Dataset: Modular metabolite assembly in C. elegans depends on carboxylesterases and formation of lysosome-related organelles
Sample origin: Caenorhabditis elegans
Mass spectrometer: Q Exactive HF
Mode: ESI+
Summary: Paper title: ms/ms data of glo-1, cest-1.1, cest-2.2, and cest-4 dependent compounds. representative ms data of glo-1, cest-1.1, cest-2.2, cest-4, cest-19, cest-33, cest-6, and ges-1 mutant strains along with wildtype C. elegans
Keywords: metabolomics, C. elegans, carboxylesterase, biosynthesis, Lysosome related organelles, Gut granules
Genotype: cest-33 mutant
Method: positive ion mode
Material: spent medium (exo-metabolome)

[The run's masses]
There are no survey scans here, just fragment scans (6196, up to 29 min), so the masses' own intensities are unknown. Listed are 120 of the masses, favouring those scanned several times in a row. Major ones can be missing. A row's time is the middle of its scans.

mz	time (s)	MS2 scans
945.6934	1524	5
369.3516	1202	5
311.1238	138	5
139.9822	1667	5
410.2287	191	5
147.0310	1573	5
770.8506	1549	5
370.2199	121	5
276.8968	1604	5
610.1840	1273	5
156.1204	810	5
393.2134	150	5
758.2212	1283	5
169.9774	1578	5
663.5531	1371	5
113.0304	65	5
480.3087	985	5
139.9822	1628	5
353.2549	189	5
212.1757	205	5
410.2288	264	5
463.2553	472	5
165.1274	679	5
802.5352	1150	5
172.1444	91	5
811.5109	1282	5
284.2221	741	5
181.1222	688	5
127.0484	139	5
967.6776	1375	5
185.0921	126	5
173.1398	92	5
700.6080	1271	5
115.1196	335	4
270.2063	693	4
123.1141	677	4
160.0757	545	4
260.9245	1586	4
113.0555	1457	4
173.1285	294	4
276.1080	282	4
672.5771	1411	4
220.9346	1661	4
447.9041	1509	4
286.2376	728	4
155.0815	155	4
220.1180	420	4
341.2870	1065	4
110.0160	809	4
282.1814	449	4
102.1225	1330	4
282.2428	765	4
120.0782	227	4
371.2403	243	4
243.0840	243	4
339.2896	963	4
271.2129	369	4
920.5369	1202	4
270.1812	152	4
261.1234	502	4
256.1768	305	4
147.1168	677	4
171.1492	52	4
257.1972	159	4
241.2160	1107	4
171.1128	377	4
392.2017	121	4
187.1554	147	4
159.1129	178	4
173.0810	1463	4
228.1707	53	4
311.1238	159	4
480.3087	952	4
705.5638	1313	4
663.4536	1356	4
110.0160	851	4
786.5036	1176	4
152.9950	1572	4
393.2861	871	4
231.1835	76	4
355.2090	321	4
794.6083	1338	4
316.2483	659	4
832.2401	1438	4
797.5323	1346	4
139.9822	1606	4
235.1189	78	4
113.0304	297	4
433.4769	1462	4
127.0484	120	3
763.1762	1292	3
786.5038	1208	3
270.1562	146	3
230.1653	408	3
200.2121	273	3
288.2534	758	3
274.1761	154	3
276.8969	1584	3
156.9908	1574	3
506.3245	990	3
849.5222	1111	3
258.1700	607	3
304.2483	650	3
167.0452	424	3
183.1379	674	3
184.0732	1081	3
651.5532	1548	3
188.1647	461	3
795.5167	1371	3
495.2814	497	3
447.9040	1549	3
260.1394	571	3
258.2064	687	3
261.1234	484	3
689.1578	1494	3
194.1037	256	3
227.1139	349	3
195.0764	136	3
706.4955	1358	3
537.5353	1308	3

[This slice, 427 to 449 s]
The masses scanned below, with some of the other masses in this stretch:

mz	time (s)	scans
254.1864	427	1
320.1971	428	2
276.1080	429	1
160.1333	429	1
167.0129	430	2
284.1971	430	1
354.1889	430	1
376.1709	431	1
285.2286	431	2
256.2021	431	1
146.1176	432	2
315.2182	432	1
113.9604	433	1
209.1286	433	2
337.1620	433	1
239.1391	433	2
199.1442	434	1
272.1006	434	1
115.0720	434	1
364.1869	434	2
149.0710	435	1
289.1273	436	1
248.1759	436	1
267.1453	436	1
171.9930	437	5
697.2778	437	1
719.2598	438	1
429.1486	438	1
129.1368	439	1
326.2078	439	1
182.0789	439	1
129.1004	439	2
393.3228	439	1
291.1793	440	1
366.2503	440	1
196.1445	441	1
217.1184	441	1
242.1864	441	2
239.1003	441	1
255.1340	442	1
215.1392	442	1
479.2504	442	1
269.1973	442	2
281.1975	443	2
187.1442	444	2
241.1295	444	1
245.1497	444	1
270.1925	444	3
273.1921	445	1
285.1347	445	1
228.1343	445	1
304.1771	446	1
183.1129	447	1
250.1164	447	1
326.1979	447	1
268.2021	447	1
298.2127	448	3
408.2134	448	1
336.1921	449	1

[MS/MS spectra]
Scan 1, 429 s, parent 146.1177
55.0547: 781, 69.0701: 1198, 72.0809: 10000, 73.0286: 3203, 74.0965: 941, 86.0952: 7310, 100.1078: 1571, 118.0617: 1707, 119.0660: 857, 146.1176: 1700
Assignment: Composition C7H16NO2+; not identified further. Class: Carboxylic acids and derivatives.
Peaks: 55.0547 C4H7+; 69.0701 C5H9+; 72.0809 C4H10N+; 73.0286 C3H5O2+; 74.0965 C4H12N+; 86.0952 C5H12N+; 146.1176 C7H16NO2+ precursor

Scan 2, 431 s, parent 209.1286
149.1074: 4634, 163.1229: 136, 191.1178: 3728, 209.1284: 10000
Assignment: Composition C11H17N2O2+; not identified further.
Peaks: 149.1074 C9H13N2+; 191.1178 C11H15N2O+; 209.1284 C11H17N2O2+ precursor

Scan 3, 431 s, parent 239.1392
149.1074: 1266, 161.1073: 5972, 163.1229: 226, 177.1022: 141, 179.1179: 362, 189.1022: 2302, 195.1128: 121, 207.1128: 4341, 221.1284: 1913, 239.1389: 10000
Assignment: Likely formula C12H18N2O3 ([M+H]+, ion C12H19N2O3+).
Peaks: 149.1074 C9H13N2+; 161.1073 C10H13N2+; 179.1179 C10H15N2O+; 189.1022 C11H13N2O+; 207.1128 C11H15N2O2+; 221.1284 C12H17N2O2+; 239.1389 C12H19N2O3+ precursor

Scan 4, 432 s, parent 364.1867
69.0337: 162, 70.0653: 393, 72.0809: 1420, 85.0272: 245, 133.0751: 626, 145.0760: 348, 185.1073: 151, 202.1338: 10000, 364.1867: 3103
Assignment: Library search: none. Candidate ion formulas, none certain: C18H26N3O5+, score 0.09. Precursor loses C6H10O5 to 202.1338. By mass alone: 133.0751 C8H9N2+, 72.0809 C4H10N+.

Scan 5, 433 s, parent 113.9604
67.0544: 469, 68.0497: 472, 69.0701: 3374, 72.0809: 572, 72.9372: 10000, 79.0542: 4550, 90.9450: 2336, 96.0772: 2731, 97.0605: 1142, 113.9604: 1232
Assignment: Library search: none. No formula scored well.

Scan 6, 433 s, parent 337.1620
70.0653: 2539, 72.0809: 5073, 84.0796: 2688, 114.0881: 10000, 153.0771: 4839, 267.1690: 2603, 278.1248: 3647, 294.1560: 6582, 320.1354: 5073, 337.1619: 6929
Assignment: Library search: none. No formula scored well. Precursor loses NH3 to 320.1354, HNCO to 294.1560. By mass alone: 72.0809 C4H10N+, 70.0653 C4H8N+. Commonly read as 70.0653 (proline immonium), though other structures fit.

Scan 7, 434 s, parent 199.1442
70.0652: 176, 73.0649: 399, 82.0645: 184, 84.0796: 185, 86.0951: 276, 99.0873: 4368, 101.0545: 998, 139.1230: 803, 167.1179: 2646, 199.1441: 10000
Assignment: Composition C10H19N2O2+; not identified further. This scan alone may not settle the call.

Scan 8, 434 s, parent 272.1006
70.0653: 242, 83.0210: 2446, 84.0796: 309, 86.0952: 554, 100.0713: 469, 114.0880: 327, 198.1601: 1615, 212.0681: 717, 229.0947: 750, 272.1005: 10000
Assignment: Tentative composition C12H15N3NaO3+. This ion alone may not settle the call.
Peaks: 70.0653 C4H8N+; 84.0796 C5H10N+; 86.0952 C5H12N+; 212.0681 C11H11NNaO2+; 229.0947 C11H14N2NaO2+; 272.1005 C12H15N3NaO3+ precursor

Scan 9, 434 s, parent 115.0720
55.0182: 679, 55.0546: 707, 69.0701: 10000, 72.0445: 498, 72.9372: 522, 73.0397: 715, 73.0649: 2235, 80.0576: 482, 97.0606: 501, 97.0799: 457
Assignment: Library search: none. No formula scored well.

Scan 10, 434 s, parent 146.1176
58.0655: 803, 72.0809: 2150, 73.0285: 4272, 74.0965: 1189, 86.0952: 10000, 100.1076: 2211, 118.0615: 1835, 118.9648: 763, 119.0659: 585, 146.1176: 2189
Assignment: Composition C7H16NO2+; not identified further. Class: Carboxylic acids and derivatives.
Peaks: 58.0655 C3H8N+; 72.0809 C4H10N+; 73.0285 C3H5O2+; 74.0965 C4H12N+; 86.0952 C5H12N+; 146.1176 C7H16NO2+ precursor

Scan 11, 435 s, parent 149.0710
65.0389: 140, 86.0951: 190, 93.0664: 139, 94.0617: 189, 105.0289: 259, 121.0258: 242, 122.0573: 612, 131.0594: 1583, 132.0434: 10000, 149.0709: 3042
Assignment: Likely formula C8H8N2O ([M+H]+, ion C8H9N2O+).
Peaks: 131.0594 C8H7N2+; 132.0434 C8H6NO+; 149.0709 C8H9N2O+ precursor

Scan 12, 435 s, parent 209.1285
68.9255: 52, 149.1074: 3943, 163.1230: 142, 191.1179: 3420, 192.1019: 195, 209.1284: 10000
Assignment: Composition C11H17N2O2+; not identified further.
Peaks: 149.1074 C9H13N2+; 191.1179 C11H15N2O+; 192.1019 C11H14NO2+; 209.1284 C11H17N2O2+ precursor

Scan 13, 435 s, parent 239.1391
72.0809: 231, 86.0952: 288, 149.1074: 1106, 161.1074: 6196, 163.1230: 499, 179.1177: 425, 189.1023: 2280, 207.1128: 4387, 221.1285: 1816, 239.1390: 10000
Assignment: Likely formula C12H18N2O3 ([M+H]+, ion C12H19N2O3+).
Peaks: 86.0952 C5H12N+; 149.1074 C9H13N2+; 161.1074 C10H13N2+; 163.1230 C10H15N2+; 179.1177 C10H15N2O+; 189.1023 C11H13N2O+; 207.1128 C11H15N2O2+; 221.1285 C12H17N2O2+; 239.1390 C12H19N2O3+ precursor

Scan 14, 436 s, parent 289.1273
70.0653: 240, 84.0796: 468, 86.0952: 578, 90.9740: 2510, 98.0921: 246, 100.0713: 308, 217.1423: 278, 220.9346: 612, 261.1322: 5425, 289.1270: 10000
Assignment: Likely formula C12H18N4O3 ([M+Na]+, ion C12H18N4NaO3+). Class: Carboxylic acids and derivatives.
Peaks: 70.0653 C4H8N+; 84.0796 C5H10N+; 86.0952 C5H12N+; 217.1423 C10H18N4Na+; 261.1322 C11H18N4NaO2+; 289.1270 C12H18N4NaO3+ precursor

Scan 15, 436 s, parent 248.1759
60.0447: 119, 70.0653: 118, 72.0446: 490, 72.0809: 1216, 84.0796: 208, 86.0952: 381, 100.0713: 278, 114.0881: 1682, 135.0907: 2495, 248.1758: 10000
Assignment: Tentative composition C14H22N3O+.
Peaks: 60.0447 C2H6NO+; 70.0653 C4H8N+; 72.0446 C3H6NO+; 72.0809 C4H10N+; 84.0796 C5H10N+; 86.0952 C5H12N+; 135.0907 C8H11N2+; 248.1758 C14H22N3O+ precursor

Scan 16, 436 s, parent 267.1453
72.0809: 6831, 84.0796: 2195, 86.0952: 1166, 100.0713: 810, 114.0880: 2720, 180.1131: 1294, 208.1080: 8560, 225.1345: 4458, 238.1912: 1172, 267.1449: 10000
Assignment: Elutes with scan 14, and the two masses fit one molecule, C12H18N4O3, as [M+Na]+ there and [M+H]+ here. So this ion is probably C12H19N4O3+.
Peaks: 72.0809 C4H10N+; 84.0796 C5H10N+; 86.0952 C5H12N+; 180.1131 C9H14N3O+; 208.1080 C10H14N3O2+; 225.1345 C10H17N4O2+; 267.1449 C12H19N4O3+ precursor

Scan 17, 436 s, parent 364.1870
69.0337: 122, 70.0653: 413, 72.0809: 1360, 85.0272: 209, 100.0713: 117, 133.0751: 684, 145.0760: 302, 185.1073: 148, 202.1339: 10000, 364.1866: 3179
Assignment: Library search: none. Candidate ion formulas, none certain: C18H26N3O5+, score 0.75. If right, neutral C18H25N3O5, [M+H]+. If C18H26N3O5+: fragment formulas: 202.1339 C12H16N3+, 133.0751 C8H9N2+, 72.0809 C4H10N+, 70.0653 C4H8N+. Precursor loses C6H10O5 to 202.1339.

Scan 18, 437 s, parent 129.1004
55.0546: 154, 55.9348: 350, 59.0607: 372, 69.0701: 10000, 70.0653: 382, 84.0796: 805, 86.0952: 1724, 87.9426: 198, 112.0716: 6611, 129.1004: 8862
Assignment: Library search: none. No formula scored well. Precursor loses HNCO to 86.0952.

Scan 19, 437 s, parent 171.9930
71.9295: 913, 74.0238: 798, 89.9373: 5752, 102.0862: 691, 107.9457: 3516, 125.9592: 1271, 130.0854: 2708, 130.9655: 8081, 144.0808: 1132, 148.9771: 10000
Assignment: Reads as inorganic or metal-containing ion.

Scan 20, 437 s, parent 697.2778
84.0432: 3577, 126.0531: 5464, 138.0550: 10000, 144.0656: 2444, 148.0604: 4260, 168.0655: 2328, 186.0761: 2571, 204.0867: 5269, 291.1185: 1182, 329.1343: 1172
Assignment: Likely formula C27H44N4O17 ([M+H]+, ion C27H45N4O17+).
Possible structures for C27H44N4O17 [M+H]+ (probability): (NAG)(NAM)-Ae, CC(=O)NC1C(OC2C(CO)OC(O)C(NC(C)=O)C2OC(C)C(=O)NC(C)C(=O)NC(CCC(=O)O)C(=O)O)OC(CO)C(O)C1O: 0.49; not listed: 0.51
Peaks: 84.0432 C4H6NO+; 126.0531 C4H6N4O+•; 138.0550 C7H8NO2+; 144.0656 C6H10NO3+; 148.0604 C5H10NO4+; 168.0655 C8H10NO3+; 186.0761 C8H12NO4+; 204.0867 C8H14NO5+; 291.1185 C11H19N2O7+

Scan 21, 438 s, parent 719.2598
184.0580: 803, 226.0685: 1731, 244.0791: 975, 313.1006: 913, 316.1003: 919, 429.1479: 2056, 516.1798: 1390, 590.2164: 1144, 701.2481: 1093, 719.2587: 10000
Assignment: Comes out with scan 20, and together they fit one molecule, C27H44N4O17, as [M+H]+ there and [M+Na]+ here. [M+Na]+ of C27H44N4O17; a weak lead is (NAG)(NAM)-Ae, CC(=O)NC1C(OC2C(CO)OC(O)C(NC(C)=O)C2OC(C)C(=O)NC(C)C(=O)NC(CCC(=O)O)C(=O)O)OC(CO)C(O)C1O or something close to it.
Possible structures for C27H44N4O17 [M+Na]+ (probability): (NAG)(NAM)-Ae, CC(=O)NC1C(OC2C(CO)OC(O)C(NC(C)=O)C2OC(C)C(=O)NC(C)C(=O)NC(CCC(=O)O)C(=O)O)OC(CO)C(O)C1O: 0.32; not listed: 0.68
Peaks: 184.0580 C6H11NNaO4+; 226.0685 C8H13NNaO5+; 313.1006 C25H13+; 316.1003 C11H16N4O7+•; 429.1479 C18H25N2O10+; 516.1798 C21H30N3O12+; 701.2481 C27H42N4NaO16+; 719.2587 C27H44N4NaO17+ precursor

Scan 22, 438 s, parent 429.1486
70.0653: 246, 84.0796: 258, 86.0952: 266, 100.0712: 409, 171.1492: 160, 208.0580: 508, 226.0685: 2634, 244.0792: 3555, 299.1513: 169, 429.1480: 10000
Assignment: Composition C16H26N2NaO10+; not identified further. Class: Organooxygen compounds.
Peaks: 70.0653 C4H8N+; 84.0796 C5H10N+; 86.0952 C5H12N+; 171.1492 C9H19N2O+; 208.0580 C8H11NNaO4+; 226.0685 C8H13NNaO5+; 244.0792 C8H15NNaO6+; 429.1480 C16H26N2NaO10+ precursor

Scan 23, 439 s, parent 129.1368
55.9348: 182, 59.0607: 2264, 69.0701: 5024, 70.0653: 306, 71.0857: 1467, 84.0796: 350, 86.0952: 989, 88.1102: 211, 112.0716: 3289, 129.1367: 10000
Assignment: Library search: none. No formula scored well.

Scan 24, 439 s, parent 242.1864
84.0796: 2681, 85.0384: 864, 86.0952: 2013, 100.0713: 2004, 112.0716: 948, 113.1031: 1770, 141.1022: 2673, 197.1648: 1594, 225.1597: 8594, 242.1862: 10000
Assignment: Likely formula C12H23N3O2 ([M+H]+, ion C12H24N3O2+).
Possible structures for C12H23N3O2 [M+H]+ (probability): 3-(4-aminobutyl)-6-(2-methylpropyl)piperazine-2,5-dione, CC(C)CC1NC(=O)C(CCCCN)NC1=O: 0.23; 3-(4-aminobutyl)-6-[(2S)-butan-2-yl]piperazine-2,5-dione, CCC(C)C1NC(=O)C(CCCCN)NC1=O (in silico): 0.10; not listed: 0.67
Peaks: 84.0796 C5H10N+; 85.0384 C3H5N2O+; 86.0952 C5H12N+; 141.1022 C7H13N2O+; 197.1648 C11H21N2O+; 225.1597 C12H21N2O2+; 242.1862 C12H24N3O2+ precursor

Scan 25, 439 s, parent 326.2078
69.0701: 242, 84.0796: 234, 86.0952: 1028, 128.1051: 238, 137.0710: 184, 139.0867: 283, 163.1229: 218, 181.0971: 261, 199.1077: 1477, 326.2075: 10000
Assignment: Tentative composition C16H28N3O4+. This ion alone may not settle the call.
Peaks: 69.0701 C5H9+; 84.0796 C5H10N+; 86.0952 C5H12N+; 137.0710 C7H9N2O+; 139.0867 C7H11N2O+; 163.1229 C10H15N2+; 181.0971 C9H13N2O2+; 199.1077 C9H15N2O3+; 326.2075 C16H28N3O4+ precursor

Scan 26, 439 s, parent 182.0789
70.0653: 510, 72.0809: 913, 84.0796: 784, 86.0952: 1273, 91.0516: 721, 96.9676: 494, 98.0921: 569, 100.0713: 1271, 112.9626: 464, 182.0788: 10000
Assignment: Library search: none. No formula scored well. By mass alone: 72.0809 C4H10N+, 70.0653 C4H8N+. Commonly read as 70.0653 (proline immonium), though other structures fit.

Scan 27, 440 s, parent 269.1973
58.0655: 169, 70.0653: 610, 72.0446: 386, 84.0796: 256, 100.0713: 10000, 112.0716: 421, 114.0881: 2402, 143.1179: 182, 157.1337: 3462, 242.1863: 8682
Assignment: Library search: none. No formula scored well. Precursor loses HCN to 242.1863. By mass alone: 70.0653 C4H8N+.

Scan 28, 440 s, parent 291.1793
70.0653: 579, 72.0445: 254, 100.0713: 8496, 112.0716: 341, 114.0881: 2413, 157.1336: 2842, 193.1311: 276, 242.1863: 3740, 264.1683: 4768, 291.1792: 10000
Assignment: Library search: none. No formula scored well. Precursor loses HCN to 264.1683. By mass alone: 70.0653 C4H8N+.

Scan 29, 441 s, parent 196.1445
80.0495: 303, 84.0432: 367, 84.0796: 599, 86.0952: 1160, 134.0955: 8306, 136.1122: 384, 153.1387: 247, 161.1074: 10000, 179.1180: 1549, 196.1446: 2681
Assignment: Likely formula C10H17N3O ([M+H]+, ion C10H18N3O+).
Possible structures for C10H17N3O [M+H]+ (probability): NCCCCCn1cccc1C(N)=O (in silico): 0.10; not listed: 0.90
Peaks: 84.0796 C5H10N+; 86.0952 C5H12N+; 134.0955 C9H12N+; 161.1074 C10H13N2+; 179.1180 C10H15N2O+; 196.1446 C10H18N3O+ precursor

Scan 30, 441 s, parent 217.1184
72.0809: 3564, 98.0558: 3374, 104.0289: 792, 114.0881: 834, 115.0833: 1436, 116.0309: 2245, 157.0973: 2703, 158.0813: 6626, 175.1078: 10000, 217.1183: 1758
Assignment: Likely formula C9H16N2O4 ([M+H]+, ion C9H17N2O4+). Class: Carboxylic acids and derivatives.
Peaks: 72.0809 C4H10N+; 157.0973 C7H13N2O2+; 158.0813 C7H12NO3+; 175.1078 C7H15N2O3+; 217.1183 C9H17N2O4+ precursor

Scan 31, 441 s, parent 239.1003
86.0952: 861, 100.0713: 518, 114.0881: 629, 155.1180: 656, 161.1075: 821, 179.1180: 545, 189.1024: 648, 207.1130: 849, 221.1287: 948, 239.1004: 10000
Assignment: Elutes with scan 30, and the two masses fit one molecule, C9H16N2O4, as [M+H]+ there and [M+Na]+ here. So this ion is probably C9H16N2NaO4+.

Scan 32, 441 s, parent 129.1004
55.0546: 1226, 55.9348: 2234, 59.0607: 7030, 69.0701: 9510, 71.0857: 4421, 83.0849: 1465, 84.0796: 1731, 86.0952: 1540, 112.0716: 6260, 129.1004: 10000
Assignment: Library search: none. No formula scored well. Precursor loses HNCO to 86.0952, CH3NO to 84.0796. By mass alone: 83.0849 C6H11+.

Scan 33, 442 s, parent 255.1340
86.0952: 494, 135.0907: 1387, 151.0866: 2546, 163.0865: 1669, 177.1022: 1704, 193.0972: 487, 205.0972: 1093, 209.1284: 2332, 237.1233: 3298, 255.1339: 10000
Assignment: Likely formula C12H18N2O4 ([M+H]+, ion C12H19N2O4+).
Peaks: 86.0952 C5H12N+; 135.0907 C8H11N2+; 151.0866 C8H11N2O+; 163.0865 C9H11N2O+; 177.1022 C10H13N2O+; 193.0972 C10H13N2O2+; 205.0972 C11H13N2O2+; 209.1284 C11H17N2O2+; 237.1233 C12H17N2O3+; 255.1339 C12H19N2O4+ precursor

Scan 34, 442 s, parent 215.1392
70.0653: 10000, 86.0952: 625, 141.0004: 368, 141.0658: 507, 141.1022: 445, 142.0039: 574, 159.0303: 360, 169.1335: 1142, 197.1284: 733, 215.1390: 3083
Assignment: Likely formula C10H18N2O3 ([M+H]+, ion C10H19N2O3+).
Peaks: 70.0653 C4H8N+; 86.0952 C5H12N+; 141.0658 C6H9N2O2+; 141.1022 C7H13N2O+; 169.1335 C9H17N2O+; 197.1284 C10H17N2O2+; 215.1390 C10H19N2O3+ precursor

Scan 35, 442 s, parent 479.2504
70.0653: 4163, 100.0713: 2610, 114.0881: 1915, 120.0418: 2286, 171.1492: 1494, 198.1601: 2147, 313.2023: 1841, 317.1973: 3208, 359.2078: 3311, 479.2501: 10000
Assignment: Tentative composition C23H35N4O7+. This spectrum alone may not be enough to confirm it.
Peaks: 70.0653 C4H8N+; 171.1492 C9H19N2O+; 198.1601 C10H20N3O+; 313.2023 C20H27NO2+•; 317.1973 C19H27NO3+•; 359.2078 C21H29NO4+•; 479.2501 C23H35N4O7+ precursor

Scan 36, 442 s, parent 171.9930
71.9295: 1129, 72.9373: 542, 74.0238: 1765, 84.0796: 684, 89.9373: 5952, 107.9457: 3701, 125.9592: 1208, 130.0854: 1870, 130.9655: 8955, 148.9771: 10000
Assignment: Reads as inorganic or metal-containing ion.

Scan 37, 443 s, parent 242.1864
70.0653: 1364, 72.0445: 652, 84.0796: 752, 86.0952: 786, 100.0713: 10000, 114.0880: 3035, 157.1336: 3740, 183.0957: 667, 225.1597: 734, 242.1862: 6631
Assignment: Likely formula C12H23N3O2 ([M+H]+, ion C12H24N3O2+). Much of the strong signal is not assigned to this ion.

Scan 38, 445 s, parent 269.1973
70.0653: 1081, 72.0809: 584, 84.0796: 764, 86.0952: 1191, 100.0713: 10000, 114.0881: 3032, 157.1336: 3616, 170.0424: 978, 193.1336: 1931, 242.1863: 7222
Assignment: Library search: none. No formula scored well. Precursor loses HCN to 242.1863. By mass alone: 72.0809 C4H10N+, 70.0653 C4H8N+.

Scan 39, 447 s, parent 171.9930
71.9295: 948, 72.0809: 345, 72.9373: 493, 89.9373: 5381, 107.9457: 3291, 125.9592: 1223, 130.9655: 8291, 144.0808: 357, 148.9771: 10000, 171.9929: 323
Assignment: Reads as inorganic or metal-containing ion.

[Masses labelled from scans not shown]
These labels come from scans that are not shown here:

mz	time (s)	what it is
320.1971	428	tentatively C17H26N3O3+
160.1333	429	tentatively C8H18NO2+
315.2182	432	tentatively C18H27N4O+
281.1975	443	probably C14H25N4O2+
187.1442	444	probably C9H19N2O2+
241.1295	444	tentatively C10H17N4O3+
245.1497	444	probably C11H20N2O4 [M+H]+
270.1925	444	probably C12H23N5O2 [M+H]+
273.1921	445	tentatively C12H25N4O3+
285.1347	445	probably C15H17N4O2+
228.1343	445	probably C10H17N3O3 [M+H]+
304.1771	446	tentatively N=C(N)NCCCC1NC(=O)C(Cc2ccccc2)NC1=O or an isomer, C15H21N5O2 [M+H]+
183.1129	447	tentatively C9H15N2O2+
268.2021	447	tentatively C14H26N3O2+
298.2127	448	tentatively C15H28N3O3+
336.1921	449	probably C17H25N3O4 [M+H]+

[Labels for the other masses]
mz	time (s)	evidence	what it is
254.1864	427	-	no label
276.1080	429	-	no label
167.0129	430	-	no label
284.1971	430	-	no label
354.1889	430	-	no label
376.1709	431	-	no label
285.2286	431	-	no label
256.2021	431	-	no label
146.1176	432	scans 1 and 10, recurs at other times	C7H16NO2+ (perhaps background, or a peak's tail)
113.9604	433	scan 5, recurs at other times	no label (perhaps background, or a peak's tail)
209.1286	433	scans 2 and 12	C11H17N2O2+
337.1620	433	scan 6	no label
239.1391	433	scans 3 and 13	probably C12H18N2O3 [M+H]+
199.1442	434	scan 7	probably C10H19N2O2+
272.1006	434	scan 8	tentatively C12H15N3NaO3+
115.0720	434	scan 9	no label
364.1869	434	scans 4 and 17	no label
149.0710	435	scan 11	probably C8H8N2O [M+H]+
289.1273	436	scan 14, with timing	probably [M+Na]+ of the molecule that gives 267.1453 (C12H18N4O3)
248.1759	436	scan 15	tentatively C14H22N3O+
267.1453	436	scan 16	probably C12H18N4O3 [M+H]+
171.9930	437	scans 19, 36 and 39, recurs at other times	probably an inorganic or metal-containing ion (perhaps background, or a peak's tail)
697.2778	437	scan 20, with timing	probably [M+H]+ of the molecule that gives 719.2598 (tentatively (NAG)(NAM)-Ae or an isomer)
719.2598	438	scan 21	tentatively (NAG)(NAM)-Ae or an isomer, C27H44N4O17 [M+Na]+
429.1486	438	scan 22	C16H26N2NaO10+
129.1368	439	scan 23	no label
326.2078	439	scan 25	tentatively C16H28N3O4+
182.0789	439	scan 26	no label
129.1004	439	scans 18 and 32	no label
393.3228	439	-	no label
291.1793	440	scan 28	no label
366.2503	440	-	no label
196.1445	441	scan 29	probably C10H17N3O [M+H]+
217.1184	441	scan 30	probably C9H16N2O4 [M+H]+
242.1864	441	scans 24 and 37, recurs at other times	probably C12H23N3O2 [M+H]+ (perhaps background, or a peak's tail)
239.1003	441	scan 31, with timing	probably [M+Na]+ of the molecule that gives 217.1184 (C9H16N2O4)
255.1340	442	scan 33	probably C12H18N2O4 [M+H]+
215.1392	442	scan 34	probably C10H18N2O3 [M+H]+
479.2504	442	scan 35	tentatively C23H35N4O7+
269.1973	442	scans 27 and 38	no label
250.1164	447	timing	probably [M+Na]+ of the molecule that gives 228.1343 (C10H17N3O3)
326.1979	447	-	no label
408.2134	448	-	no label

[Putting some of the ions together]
- At 436 s, 2 masses probably come from one molecule, C12H18N4O3: 267.1453 [M+H]+ and 289.1273 [M+Na]+.
- At 438 s, 2 masses probably come from one molecule, tentatively (NAG)(NAM)-Ae or an isomer (C27H44N4O17): 719.2598 [M+Na]+ and 697.2778 [M+H]+.
- At 441 s, 2 masses probably come from one molecule, C9H16N2O4: 217.1184 [M+H]+ and 239.1003 [M+Na]+.
- At 445 s, 2 masses probably come from one molecule, C10H17N3O3: 228.1343 [M+H]+ and 250.1164 [M+Na]+.